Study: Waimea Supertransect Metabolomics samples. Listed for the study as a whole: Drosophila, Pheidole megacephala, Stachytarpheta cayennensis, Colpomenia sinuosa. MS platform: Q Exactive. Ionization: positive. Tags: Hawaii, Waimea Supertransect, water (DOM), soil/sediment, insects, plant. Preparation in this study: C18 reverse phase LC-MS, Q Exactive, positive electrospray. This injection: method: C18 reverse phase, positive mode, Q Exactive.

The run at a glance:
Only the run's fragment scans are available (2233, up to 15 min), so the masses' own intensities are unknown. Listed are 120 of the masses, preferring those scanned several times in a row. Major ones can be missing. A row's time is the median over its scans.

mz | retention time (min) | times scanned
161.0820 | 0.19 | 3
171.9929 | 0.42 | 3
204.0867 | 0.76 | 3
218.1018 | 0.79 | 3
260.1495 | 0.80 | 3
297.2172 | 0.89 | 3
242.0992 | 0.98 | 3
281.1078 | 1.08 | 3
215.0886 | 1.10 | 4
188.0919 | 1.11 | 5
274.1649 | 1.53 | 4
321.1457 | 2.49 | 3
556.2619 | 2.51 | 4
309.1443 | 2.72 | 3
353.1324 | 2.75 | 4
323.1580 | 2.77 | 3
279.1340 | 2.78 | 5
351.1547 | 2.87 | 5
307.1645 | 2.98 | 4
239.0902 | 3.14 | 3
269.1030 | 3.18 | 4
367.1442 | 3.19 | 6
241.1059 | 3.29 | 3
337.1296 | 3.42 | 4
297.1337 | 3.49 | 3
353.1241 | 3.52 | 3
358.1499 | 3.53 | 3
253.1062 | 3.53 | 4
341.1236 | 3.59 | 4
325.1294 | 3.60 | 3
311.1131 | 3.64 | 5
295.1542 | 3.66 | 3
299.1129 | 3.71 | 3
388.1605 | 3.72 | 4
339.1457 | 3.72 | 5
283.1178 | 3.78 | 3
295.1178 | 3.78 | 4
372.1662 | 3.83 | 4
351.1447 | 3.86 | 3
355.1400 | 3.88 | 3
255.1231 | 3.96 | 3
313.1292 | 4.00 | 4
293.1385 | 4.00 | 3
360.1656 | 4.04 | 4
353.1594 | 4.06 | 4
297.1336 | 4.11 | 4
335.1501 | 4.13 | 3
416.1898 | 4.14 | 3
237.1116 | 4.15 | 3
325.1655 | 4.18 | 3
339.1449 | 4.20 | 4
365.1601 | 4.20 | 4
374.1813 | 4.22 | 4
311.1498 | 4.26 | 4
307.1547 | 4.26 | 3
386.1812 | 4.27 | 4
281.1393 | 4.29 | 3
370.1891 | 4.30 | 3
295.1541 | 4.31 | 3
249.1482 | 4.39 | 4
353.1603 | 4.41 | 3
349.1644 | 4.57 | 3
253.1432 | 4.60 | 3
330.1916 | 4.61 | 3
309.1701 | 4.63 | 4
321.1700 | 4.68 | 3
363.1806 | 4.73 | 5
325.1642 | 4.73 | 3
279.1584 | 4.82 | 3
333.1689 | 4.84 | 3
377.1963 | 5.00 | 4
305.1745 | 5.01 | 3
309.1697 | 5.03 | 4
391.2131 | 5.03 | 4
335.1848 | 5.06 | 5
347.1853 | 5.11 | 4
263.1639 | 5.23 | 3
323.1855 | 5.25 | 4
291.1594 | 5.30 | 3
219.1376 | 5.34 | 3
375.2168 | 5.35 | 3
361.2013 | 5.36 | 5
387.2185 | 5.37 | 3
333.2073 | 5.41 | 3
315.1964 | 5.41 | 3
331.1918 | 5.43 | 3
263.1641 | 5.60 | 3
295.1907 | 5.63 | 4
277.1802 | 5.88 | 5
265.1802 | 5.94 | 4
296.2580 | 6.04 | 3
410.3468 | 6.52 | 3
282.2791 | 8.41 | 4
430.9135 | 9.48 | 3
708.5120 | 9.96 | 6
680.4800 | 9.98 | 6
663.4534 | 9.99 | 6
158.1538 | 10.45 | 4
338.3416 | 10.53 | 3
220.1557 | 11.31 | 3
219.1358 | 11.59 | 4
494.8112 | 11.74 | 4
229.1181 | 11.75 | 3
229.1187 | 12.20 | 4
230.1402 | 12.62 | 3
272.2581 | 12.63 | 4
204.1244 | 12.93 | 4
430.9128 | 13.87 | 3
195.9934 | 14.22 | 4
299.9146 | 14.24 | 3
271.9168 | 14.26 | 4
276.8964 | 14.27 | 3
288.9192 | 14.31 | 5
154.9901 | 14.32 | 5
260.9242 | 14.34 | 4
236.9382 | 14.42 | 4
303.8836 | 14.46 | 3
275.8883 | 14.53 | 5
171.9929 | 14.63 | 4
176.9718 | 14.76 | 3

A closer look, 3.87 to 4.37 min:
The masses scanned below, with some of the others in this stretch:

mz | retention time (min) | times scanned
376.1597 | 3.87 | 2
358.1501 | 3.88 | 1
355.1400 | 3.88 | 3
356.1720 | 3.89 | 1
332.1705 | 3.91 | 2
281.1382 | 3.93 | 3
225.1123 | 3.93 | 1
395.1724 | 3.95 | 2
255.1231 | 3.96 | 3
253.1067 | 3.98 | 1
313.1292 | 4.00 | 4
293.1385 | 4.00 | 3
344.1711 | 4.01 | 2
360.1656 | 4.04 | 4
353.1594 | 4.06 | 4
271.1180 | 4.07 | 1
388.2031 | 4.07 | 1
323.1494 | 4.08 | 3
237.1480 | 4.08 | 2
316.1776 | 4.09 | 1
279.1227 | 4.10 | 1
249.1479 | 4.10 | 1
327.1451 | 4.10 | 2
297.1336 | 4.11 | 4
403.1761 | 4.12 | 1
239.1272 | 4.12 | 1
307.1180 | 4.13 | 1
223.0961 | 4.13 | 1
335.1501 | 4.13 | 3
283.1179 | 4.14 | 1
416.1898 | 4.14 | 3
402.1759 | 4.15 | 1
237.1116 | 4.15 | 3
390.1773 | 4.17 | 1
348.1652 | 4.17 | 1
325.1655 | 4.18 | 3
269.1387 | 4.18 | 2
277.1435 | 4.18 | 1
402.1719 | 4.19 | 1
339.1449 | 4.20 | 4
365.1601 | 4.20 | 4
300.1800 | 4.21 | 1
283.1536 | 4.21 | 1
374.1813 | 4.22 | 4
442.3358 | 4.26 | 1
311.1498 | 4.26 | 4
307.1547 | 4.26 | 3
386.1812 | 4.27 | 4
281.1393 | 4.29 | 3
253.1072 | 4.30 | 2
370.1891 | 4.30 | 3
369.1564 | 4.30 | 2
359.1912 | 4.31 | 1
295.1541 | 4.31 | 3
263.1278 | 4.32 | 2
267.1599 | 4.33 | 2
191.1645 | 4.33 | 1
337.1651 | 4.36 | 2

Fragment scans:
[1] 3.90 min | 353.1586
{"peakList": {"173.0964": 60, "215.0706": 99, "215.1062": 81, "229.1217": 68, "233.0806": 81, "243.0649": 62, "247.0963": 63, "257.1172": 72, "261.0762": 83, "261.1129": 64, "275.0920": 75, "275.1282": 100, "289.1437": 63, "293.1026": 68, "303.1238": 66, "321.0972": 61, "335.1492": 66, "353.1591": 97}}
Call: C18H25O7+; most likely C18H24O7 as [M+H]+. No structure assigned. This scan alone may not settle the call. Confidence 0.71.
Peaks:
353.1591 C18H25O7+ precursor
335.1492 C18H23O6+ (loss of H2O)
303.1238 C17H19O5+
293.1026 C15H17O6+ (loss of C3H8O)
289.1437 C17H21O4+ (loss of CH2O2 + H2O)
275.1282 C16H19O4+ (loss of C2H6O3)
275.0920 C15H15O5+
261.1129 C15H17O4+ (loss of C3H8O3)
257.1172 C16H17O3+
247.0963 C14H15O4+
233.0806 C13H13O4+
229.1217 C15H17O2+
215.1062 C14H15O2+
173.0964 C12H13O+

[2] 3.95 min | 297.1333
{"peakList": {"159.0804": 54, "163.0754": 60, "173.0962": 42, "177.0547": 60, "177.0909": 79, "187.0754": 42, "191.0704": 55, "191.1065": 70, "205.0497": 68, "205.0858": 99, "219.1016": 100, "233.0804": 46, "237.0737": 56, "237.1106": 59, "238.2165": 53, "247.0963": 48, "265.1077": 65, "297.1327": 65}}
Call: The ion is C15H21O6+. Confidence 0.99.
Peaks:
297.1327 C15H21O6+ precursor
265.1077 C14H17O5+ (loss of CH4O)
247.0963 C14H15O4+
233.0804 C13H13O4+
219.1016 C13H15O3+ (loss of C2H6O3)
205.0858 C12H13O3+ (loss of C3H8O3)
191.1065 C12H15O2+
191.0704 C11H11O3+
187.0754 C12H11O2+
177.0909 C11H13O2+
177.0547 C10H9O3+
173.0962 C12H13O+
163.0754 C10H11O2+
159.0804 C11H11O+

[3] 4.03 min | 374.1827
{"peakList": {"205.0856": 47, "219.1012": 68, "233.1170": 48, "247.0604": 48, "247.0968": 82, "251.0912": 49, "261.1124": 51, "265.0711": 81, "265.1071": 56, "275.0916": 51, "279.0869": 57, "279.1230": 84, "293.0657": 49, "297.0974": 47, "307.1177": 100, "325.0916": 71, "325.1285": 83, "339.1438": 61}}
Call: C17H28NO8+; most likely C17H24O8 as [M+NH4]+. No structure assigned. Confidence 0.97.
Peaks:
339.1438 C17H23O7+ (loss of H2O + NH3)
325.1285 C16H21O7+
307.1177 C16H19O6+
297.0974 C14H17O7+
279.1230 C15H19O5+
279.0869 C14H15O6+
275.0916 C15H15O5+
265.1071 C14H17O5+
261.1124 C15H17O4+
247.0968 C14H15O4+
233.1170 C14H17O3+
205.0856 C12H13O3+

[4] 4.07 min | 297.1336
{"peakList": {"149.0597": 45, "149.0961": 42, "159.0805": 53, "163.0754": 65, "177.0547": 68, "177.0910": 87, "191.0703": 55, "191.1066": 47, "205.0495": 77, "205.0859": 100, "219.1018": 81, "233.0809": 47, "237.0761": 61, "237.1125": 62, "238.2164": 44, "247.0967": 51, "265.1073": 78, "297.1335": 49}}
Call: The ion is C15H21O6+. Confidence 0.99.
Peaks:
297.1335 C15H21O6+ precursor
265.1073 C14H17O5+ (loss of CH4O)
247.0967 C14H15O4+
237.1125 C13H17O4+ (loss of C2H4O2)
237.0761 C12H13O5+ (loss of C3H8O)
233.0809 C13H13O4+
219.1018 C13H15O3+ (loss of C2H6O3)
205.0859 C12H13O3+ (loss of C3H8O3)
191.1066 C12H15O2+
191.0703 C11H11O3+
177.0910 C11H13O2+
177.0547 C10H9O3+
163.0754 C10H11O2+
159.0805 C11H11O+
149.0961 C10H13O+
149.0597 C9H9O2+

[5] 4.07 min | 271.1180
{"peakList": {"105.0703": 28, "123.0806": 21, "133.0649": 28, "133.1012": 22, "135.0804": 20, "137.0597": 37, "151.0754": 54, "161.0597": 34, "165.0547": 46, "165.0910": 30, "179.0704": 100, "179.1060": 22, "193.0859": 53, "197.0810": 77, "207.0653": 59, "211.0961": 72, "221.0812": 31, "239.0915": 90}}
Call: C13H19O6+; most likely C13H18O6 as [M+H]+. No structure assigned. Confidence 0.95.
Peaks:
239.0915 C12H15O5+ (loss of CH4O)
221.0812 C12H13O4+
211.0961 C11H15O4+ (loss of C2H4O2)
207.0653 C11H11O4+
197.0810 C10H13O4+ (loss of C3H6O2)
193.0859 C11H13O3+ (loss of C2H6O3)
179.0704 C10H11O3+ (loss of C3H8O3)
165.0910 C10H13O2+
165.0547 C9H9O3+
161.0597 C10H9O2+
151.0754 C9H11O2+
137.0597 C8H9O2+
135.0804 C9H11O+
133.1012 C10H13+
133.0649 C9H9O+
123.0806 C8H11O+
105.0703 C8H9+

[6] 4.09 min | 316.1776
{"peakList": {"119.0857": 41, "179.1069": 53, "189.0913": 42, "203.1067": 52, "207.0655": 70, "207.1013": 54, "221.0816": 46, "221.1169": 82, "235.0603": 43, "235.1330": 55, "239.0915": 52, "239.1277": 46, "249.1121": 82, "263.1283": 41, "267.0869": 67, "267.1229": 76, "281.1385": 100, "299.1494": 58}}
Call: C15H26NO6+; most likely C15H22O6 as [M+NH4]+. No structure assigned. Confidence 0.97.
Peaks:
299.1494 C15H23O6+ (loss of NH3)
281.1385 C15H21O5+ (loss of H2O + NH3)
267.1229 C14H19O5+
263.1283 C15H19O4+ (loss of 2 H2O + NH3)
249.1121 C14H17O4+
239.1277 C13H19O4+ (loss of C2H7NO2)
239.0915 C12H15O5+
235.1330 C14H19O3+
221.1169 C13H17O3+
221.0816 C12H13O4+
207.1013 C12H15O3+
203.1067 C13H15O2+
189.0913 C12H13O2+
179.1069 C11H15O2+
119.0857 C9H11+

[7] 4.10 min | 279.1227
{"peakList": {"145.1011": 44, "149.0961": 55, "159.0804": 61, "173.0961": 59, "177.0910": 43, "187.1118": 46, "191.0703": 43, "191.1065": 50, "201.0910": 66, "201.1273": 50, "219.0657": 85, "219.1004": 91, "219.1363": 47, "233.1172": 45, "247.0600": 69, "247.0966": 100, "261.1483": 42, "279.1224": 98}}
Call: The ion is C15H19O5+. Confidence 1.00.
Peaks:
279.1224 C15H19O5+ precursor
247.0966 C14H15O4+ (loss of CH4O)
233.1172 C14H17O3+ (loss of CH2O2)
219.0657 C12H11O4+ (loss of C3H8O)
201.1273 C14H17O+ (loss of CH2O4)
201.0910 C13H13O2+ (loss of C2H6O3)
191.1065 C12H15O2+ (loss of C3H4O3)
191.0703 C11H11O3+ (loss of C4H8O2)
187.1118 C13H15O+ (loss of C2H4O4)
177.0910 C11H13O2+
173.0961 C12H13O+
159.0804 C11H11O+
149.0961 C10H13O+
145.1011 C11H13+

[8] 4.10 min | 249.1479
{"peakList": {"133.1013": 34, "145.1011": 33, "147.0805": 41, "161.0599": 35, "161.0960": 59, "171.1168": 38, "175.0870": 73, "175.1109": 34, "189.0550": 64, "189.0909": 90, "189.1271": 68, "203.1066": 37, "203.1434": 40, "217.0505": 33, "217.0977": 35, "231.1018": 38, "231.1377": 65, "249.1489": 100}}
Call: The ion is C15H21O3+. Confidence 1.00.
Candidates for C15H20O3 [M+H]+, with the chance of each:
parthenolide, C=C1C(=O)OC2C1CCC(C)=CCCC1(C)OC21, p=0.24
Terrecyclic Acid, C=C1C(=O)CC2C3CCC(C(=O)O)C12CC3(C)C, p=0.04
not listed, p=0.72
Peaks:
249.1489 C15H21O3+ precursor
231.1377 C15H19O2+ (loss of H2O)
203.1434 C14H19O+ (loss of CH2O2)
203.1066 C13H15O2+ (loss of C2H6O)
189.1271 C13H17O+ (loss of C2H4O2)
189.0909 C12H13O2+ (loss of C3H8O)
171.1168 C13H15+ (loss of C2H6O3)
161.0960 C11H13O+ (loss of C4H8O2)
161.0599 C10H9O2+ (loss of C5H12O)
147.0805 C10H11O+
145.1011 C11H13+
133.1013 C10H13+

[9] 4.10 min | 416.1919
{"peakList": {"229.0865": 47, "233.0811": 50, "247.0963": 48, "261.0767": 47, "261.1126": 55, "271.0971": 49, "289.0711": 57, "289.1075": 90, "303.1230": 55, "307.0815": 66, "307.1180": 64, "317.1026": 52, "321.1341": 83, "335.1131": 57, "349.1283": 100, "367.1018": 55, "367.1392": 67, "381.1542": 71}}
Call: C19H30NO9+; most likely C19H26O9 as [M+NH4]+. No structure assigned. Confidence 0.91.
Peaks:
381.1542 C19H25O8+ (loss of H2O + NH3)
367.1392 C18H23O8+
349.1283 C18H21O7+
335.1131 C17H19O7+
321.1341 C17H21O6+
317.1026 C17H17O6+
307.1180 C16H19O6+
303.1230 C17H19O5+
289.1075 C16H17O5+
271.0971 C16H15O4+

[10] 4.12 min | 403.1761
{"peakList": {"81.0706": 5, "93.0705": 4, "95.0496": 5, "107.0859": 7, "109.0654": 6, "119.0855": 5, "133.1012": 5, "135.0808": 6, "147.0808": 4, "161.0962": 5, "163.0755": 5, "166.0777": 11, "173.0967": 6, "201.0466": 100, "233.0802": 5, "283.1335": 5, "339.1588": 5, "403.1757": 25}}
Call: C22H28ClN2O3+; most likely C22H27ClN2O3 as [M+H]+. No structure assigned. Confidence 0.96. Class: Benzene and substituted derivatives.
Peaks:
403.1757 C22H28ClN2O3+ precursor
283.1335 C18H19O3+
173.0967 C12H13O+
166.0777 C13H10+•
163.0755 C10H11O2+
161.0962 C11H13O+
147.0808 C10H11O+
135.0808 C9H11O+
133.1012 C10H13+
119.0855 C9H11+
109.0654 C7H9O+
107.0859 C8H11+
95.0496 C6H7O+
93.0705 C7H9+
81.0706 C6H9+

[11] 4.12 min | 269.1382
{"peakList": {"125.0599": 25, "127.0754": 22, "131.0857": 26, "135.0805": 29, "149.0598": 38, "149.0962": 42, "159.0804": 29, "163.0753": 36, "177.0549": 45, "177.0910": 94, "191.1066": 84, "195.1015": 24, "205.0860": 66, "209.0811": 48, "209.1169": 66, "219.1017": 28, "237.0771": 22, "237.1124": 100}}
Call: The ion is C14H21O5+. Confidence 1.00.
Peaks:
237.1124 C13H17O4+ (loss of CH4O)
219.1017 C13H15O3+
209.1169 C12H17O3+ (loss of C2H4O2)
209.0811 C11H13O4+ (loss of C3H8O)
205.0860 C12H13O3+
195.1015 C11H15O3+ (loss of C3H6O2)
191.1066 C12H15O2+ (loss of C2H6O3)
177.0910 C11H13O2+ (loss of C3H8O3)
163.0753 C10H11O2+
159.0804 C11H11O+
149.0962 C10H13O+
149.0598 C9H9O2+
135.0805 C9H11O+
131.0857 C10H11+
127.0754 C7H11O2+
125.0599 C7H9O2+

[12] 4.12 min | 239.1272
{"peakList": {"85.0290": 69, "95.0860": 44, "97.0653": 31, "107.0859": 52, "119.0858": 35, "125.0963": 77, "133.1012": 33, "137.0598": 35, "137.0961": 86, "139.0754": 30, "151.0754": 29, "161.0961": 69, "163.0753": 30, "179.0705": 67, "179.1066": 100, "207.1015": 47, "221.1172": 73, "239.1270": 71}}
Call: The ion is C13H19O4+. Confidence 1.00.
Peaks:
239.1270 C13H19O4+ precursor
221.1172 C13H17O3+ (loss of H2O)
207.1015 C12H15O3+ (loss of CH4O)
179.1066 C11H15O2+ (loss of C2H4O2)
179.0705 C10H11O3+ (loss of C3H8O)
163.0753 C10H11O2+ (loss of C3H8O2)
161.0961 C11H13O+ (loss of C2H6O3)
151.0754 C9H11O2+ (loss of C4H8O2)
139.0754 C8H11O2+
137.0961 C9H13O+
137.0598 C8H9O2+
133.1012 C10H13+
125.0963 C8H13O+
119.0858 C9H11+
107.0859 C8H11+
97.0653 C6H9O+
95.0860 C7H11+
85.0290 C4H5O2+

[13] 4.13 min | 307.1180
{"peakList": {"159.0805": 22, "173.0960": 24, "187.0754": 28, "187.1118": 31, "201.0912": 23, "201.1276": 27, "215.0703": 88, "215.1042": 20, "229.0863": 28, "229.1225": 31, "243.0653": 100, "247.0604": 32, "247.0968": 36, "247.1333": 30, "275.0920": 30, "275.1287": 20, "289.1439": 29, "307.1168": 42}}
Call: The ion is C16H19O6+. Confidence 0.99.
Peaks:
307.1168 C16H19O6+ precursor
275.0920 C15H15O5+ (loss of CH4O)
247.0968 C14H15O4+ (loss of C2H4O2)
247.0604 C13H11O5+ (loss of C3H8O)
243.0653 C14H11O4+
229.1225 C15H17O2+ (loss of CH2O4)
229.0863 C14H13O3+ (loss of C2H6O3)
215.0703 C13H11O3+ (loss of C3H8O3)
201.1276 C14H17O+
201.0912 C13H13O2+
187.1118 C13H15O+
187.0754 C12H11O2+
173.0960 C12H13O+
159.0805 C11H11O+

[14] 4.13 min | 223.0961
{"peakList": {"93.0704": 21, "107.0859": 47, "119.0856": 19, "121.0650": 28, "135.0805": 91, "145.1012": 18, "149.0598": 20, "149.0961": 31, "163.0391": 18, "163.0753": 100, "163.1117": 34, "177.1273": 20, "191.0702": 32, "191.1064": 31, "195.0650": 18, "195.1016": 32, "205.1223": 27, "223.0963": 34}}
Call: The ion is C12H15O4+. Confidence 1.00.
Peaks:
223.0963 C12H15O4+ precursor
195.1016 C11H15O3+ (loss of CO)
195.0650 C10H11O4+ (loss of C2H4)
191.0702 C11H11O3+ (loss of CH4O)
163.0753 C10H11O2+ (loss of C2H4O2)
163.0391 C9H7O3+ (loss of C3H8O)
149.0961 C10H13O+ (loss of C2H2O3)
149.0598 C9H9O2+ (loss of C3H6O2)
145.1012 C11H13+ (loss of CH2O4)
135.0805 C9H11O+ (loss of C3H4O3)
121.0650 C8H9O+
119.0856 C9H11+
107.0859 C8H11+
93.0704 C7H9+

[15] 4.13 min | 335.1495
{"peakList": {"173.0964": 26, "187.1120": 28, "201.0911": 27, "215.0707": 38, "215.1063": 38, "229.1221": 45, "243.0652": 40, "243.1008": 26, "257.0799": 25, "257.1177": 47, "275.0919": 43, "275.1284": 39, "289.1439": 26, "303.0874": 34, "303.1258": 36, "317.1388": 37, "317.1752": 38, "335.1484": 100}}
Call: This mass peaks at the same time as that of scan 1, and the two masses fit one molecule, C18H24O7, as [M+H]+ there and [M+H-H2O]+ here. The ion is then C18H23O6+.
Peaks:
335.1484 C18H23O6+ precursor
317.1388 C18H21O5+ (loss of H2O)
289.1439 C17H21O4+ (loss of CH2O2)
275.1284 C16H19O4+ (loss of C2H4O2)
275.0919 C15H15O5+ (loss of C3H8O)
257.1177 C16H17O3+ (loss of C2H6O3)
229.1221 C15H17O2+
215.1063 C14H15O2+
215.0707 C13H11O3+
201.0911 C13H13O2+
187.1120 C13H15O+
173.0964 C12H13O+

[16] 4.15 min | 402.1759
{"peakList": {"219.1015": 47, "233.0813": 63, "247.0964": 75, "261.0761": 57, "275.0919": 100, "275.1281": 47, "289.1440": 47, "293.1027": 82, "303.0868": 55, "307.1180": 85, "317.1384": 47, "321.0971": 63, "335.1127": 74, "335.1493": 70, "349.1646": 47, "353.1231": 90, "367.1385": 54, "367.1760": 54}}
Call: C18H28NO9+; most likely C18H24O9 as [M+NH4]+. No structure assigned. Confidence 0.97.
Peaks:
367.1385 C18H23O8+ (loss of H2O + NH3)
353.1231 C17H21O8+
335.1127 C17H19O7+
321.0971 C16H17O7+
307.1180 C16H19O6+
303.0868 C16H15O6+
293.1027 C15H17O6+
289.1440 C17H21O4+
275.1281 C16H19O4+
275.0919 C15H15O5+
219.1015 C13H15O3+

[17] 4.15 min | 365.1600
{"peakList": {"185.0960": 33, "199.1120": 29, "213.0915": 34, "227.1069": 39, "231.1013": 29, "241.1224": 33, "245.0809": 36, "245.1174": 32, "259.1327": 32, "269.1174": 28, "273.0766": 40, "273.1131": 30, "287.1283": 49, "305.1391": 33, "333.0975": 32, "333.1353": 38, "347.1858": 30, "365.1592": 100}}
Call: C19H25O7+; most likely C19H24O7 as [M+H]+. No structure assigned. Confidence 0.70.
Peaks:
365.1592 C19H25O7+ precursor
333.1353 C18H21O6+ (loss of CH4O)
305.1391 C17H21O5+ (loss of C2H4O2)
287.1283 C17H19O4+ (loss of C2H6O3)
273.1131 C16H17O4+ (loss of C3H8O3)
269.1174 C17H17O3+
259.1327 C16H19O3+
245.1174 C15H17O3+
245.0809 C14H13O4+
241.1224 C16H17O2+
231.1013 C14H15O3+
227.1069 C15H15O2+
213.0915 C14H13O2+
199.1120 C14H15O+
185.0960 C13H13O+

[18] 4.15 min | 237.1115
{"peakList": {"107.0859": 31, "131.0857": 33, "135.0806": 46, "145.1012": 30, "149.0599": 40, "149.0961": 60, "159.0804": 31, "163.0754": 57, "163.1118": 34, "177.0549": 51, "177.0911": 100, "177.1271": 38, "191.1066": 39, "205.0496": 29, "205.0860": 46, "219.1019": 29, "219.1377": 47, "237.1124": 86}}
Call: The ion is C13H17O4+. Confidence 1.00.
Peaks:
237.1124 C13H17O4+ precursor
219.1019 C13H15O3+ (loss of H2O)
205.0860 C12H13O3+ (loss of CH4O)
191.1066 C12H15O2+ (loss of CH2O2)
177.0911 C11H13O2+ (loss of C2H4O2)
177.0549 C10H9O3+ (loss of C3H8O)
163.1118 C11H15O+ (loss of C2H2O3)
163.0754 C10H11O2+ (loss of C3H6O2)
159.0804 C11H11O+ (loss of C2H6O3)
149.0961 C10H13O+ (loss of C3H4O3)
149.0599 C9H9O2+ (loss of C4H8O2)
145.1012 C11H13+ (loss of C2H4O4)
135.0806 C9H11O+
131.0857 C10H11+
107.0859 C8H11+

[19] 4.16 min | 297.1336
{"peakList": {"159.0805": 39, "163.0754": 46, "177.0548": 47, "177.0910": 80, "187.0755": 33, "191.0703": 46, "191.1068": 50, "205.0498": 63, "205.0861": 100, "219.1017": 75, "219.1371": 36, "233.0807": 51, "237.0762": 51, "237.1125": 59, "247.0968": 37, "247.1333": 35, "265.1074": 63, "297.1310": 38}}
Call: The ion is C15H21O6+. Confidence 0.99.
Peaks:
297.1310 C15H21O6+ precursor
265.1074 C14H17O5+ (loss of CH4O)
247.0968 C14H15O4+
237.1125 C13H17O4+ (loss of C2H4O2)
237.0762 C12H13O5+ (loss of C3H8O)
233.0807 C13H13O4+
219.1017 C13H15O3+ (loss of C2H6O3)
205.0861 C12H13O3+ (loss of C3H8O3)
191.1068 C12H15O2+
191.0703 C11H11O3+
187.0755 C12H11O2+
177.0910 C11H13O2+
177.0548 C10H9O3+
163.0754 C10H11O2+
159.0805 C11H11O+

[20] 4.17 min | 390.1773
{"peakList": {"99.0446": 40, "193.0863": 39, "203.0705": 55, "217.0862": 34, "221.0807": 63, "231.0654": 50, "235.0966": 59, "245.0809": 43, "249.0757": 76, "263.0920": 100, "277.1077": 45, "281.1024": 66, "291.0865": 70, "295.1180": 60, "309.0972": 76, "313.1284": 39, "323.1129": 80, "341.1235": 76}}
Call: C17H28NO9+; most likely C17H24O9 as [M+NH4]+. No structure assigned. Confidence 0.98.
Peaks:
341.1235 C16H21O8+
323.1129 C16H19O7+
313.1284 C15H21O7+ (loss of C2H7NO2)
309.0972 C15H17O7+
295.1180 C15H19O6+
291.0865 C15H15O6+
281.1024 C14H17O6+
277.1077 C15H17O5+
263.0920 C14H15O5+
245.0809 C14H13O4+
203.0705 C12H11O3+
193.0863 C11H13O3+
99.0446 C5H7O2+

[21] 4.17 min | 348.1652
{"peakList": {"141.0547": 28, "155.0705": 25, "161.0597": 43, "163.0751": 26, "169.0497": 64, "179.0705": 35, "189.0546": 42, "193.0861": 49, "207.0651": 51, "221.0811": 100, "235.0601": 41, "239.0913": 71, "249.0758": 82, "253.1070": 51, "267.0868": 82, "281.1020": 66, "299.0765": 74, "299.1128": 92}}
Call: C15H26NO8+; most likely C15H22O8 as [M+NH4]+. No structure assigned. Confidence 0.98. Class: Carboxylic acids and derivatives.
Peaks:
299.1128 C14H19O7+
281.1020 C14H17O6+
267.0868 C13H15O6+
253.1070 C13H17O5+
249.0758 C13H13O5+
239.0913 C12H15O5+
235.0601 C12H11O5+
221.0811 C12H13O4+
189.0546 C11H9O3+
179.0705 C10H11O3+
169.0497 C8H9O4+
163.0751 C10H11O2+
161.0597 C10H9O2+
155.0705 C8H11O3+
141.0547 C7H9O3+

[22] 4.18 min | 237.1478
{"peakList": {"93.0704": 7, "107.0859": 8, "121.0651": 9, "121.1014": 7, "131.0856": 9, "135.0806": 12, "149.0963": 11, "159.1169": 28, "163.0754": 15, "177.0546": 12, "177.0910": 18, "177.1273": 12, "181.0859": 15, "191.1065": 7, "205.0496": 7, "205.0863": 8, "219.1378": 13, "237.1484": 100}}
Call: The ion is C14H21O3+. Confidence 1.00.
Peaks:
237.1484 C14H21O3+ precursor
219.1378 C14H19O2+ (loss of H2O)
191.1065 C12H15O2+ (loss of C2H6O)
181.0859 C10H13O3+ (loss of C4H8)
177.1273 C12H17O+ (loss of C2H4O2)
177.0910 C11H13O2+ (loss of C3H8O)
163.0754 C10H11O2+ (loss of C4H10O)
159.1169 C12H15+ (loss of C2H6O3)
149.0963 C10H13O+ (loss of C4H8O2)
135.0806 C9H11O+
131.0856 C10H11+
121.1014 C9H13+
121.0651 C8H9O+
107.0859 C8H11+
93.0704 C7H9+

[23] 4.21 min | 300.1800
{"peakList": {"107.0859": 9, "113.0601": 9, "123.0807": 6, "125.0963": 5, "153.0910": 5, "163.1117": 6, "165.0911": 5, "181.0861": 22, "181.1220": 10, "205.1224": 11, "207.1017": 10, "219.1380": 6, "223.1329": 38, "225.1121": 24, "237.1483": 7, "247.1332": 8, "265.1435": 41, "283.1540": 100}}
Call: C15H26NO5+; most likely C15H22O5 as [M+NH4]+. No structure assigned. Confidence 0.99.
Peaks:
283.1540 C15H23O5+ (loss of NH3)
265.1435 C15H21O4+ (loss of H2O + NH3)
247.1332 C15H19O3+ (loss of 2 H2O + NH3)
237.1483 C14H21O3+ (loss of CH5NO2)
225.1121 C12H17O4+ (loss of C3H9NO)
223.1329 C13H19O3+ (loss of C2H7NO2)
219.1380 C14H19O2+
207.1017 C12H15O3+
205.1224 C13H17O2+
181.1220 C11H17O2+
181.0861 C10H13O3+
165.0911 C10H13O2+
163.1117 C11H15O+
153.0910 C9H13O2+
125.0963 C8H13O+
123.0807 C8H11O+
113.0601 C6H9O2+
107.0859 C8H11+

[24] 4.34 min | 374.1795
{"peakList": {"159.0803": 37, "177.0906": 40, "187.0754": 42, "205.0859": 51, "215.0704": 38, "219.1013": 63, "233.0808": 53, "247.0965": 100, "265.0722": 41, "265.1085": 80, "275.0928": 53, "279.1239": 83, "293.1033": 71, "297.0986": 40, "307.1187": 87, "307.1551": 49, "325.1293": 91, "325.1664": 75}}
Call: C17H28NO8+; most likely C17H24O8 as [M+NH4]+. No structure assigned. Confidence 0.99.
Peaks:
325.1293 C16H21O7+
307.1187 C16H19O6+
297.0986 C14H17O7+
293.1033 C15H17O6+
279.1239 C15H19O5+
275.0928 C15H15O5+
265.1085 C14H17O5+
247.0965 C14H15O4+
205.0859 C12H13O3+
187.0754 C12H11O2+
177.0906 C11H13O2+
159.0803 C11H11O+

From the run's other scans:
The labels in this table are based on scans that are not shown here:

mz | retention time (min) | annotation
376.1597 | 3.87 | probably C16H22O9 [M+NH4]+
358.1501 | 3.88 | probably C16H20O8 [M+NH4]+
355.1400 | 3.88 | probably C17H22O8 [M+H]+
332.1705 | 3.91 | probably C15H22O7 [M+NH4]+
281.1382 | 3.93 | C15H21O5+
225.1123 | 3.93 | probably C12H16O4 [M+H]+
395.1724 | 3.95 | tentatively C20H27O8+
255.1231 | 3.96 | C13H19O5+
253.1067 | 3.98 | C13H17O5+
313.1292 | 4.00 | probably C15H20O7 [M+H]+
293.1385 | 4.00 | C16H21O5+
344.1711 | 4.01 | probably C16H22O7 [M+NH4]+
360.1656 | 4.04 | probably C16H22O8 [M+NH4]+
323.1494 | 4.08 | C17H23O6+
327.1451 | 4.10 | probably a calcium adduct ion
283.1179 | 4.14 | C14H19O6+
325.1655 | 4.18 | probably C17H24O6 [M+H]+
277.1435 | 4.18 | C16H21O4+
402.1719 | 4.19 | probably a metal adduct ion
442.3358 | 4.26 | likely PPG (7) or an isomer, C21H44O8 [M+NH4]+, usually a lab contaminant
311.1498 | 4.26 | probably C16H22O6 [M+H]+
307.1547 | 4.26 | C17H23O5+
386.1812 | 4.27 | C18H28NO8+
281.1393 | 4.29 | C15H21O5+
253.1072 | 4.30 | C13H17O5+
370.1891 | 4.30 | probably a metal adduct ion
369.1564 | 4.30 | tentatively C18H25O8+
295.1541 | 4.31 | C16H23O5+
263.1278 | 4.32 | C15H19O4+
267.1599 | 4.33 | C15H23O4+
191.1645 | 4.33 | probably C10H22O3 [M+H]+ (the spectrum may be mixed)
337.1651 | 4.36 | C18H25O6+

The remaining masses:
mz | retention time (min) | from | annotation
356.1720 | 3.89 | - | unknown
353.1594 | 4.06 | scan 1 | probably C18H24O7 [M+H]+
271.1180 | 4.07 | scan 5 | probably C13H18O6 [M+H]+
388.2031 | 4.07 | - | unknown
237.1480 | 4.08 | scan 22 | C14H21O3+
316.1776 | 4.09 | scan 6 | probably C15H22O6 [M+NH4]+
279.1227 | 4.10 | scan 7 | C15H19O5+
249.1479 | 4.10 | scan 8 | C15H21O3+
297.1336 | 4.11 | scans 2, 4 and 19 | C15H21O6+
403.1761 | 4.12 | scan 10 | probably C22H27ClN2O3 [M+H]+
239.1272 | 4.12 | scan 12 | C13H19O4+
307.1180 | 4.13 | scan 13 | C16H19O6+
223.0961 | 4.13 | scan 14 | C12H15O4+
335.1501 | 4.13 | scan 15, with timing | probably [M+H-H2O]+ of the molecule that gives 353.1594 (C18H24O7)
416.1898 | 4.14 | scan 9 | probably C19H26O9 [M+NH4]+
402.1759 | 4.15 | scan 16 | probably C18H24O9 [M+NH4]+
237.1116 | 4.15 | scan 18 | C13H17O4+
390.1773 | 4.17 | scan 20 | probably C17H24O9 [M+NH4]+
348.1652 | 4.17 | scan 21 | probably C15H22O8 [M+NH4]+
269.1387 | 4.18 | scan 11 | C14H21O5+
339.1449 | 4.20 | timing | probably [M+H-H2O]+ of the molecule that gives 374.1813 (C17H24O8)
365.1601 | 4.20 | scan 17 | probably C19H24O7 [M+H]+
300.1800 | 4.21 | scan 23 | probably C15H22O5 [M+NH4]+
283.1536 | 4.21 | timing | probably [M+H]+ of the molecule that gives 300.1800 (C15H22O5)
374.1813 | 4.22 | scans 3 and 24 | probably C17H24O8 [M+NH4]+
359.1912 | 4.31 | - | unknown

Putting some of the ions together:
- At 4.06 min, 2 masses probably come from one molecule, C18H24O7: 353.1594 [M+H]+ and 335.1501 [M+H-H2O]+.
- At 4.21 min, 2 masses probably come from one molecule, C15H22O5: 300.1800 [M+NH4]+ and 283.1536 [M+H]+.
- At 4.22 min, 2 masses probably come from one molecule, C17H24O8: 374.1813 [M+NH4]+ and 339.1449 [M+H-H2O]+.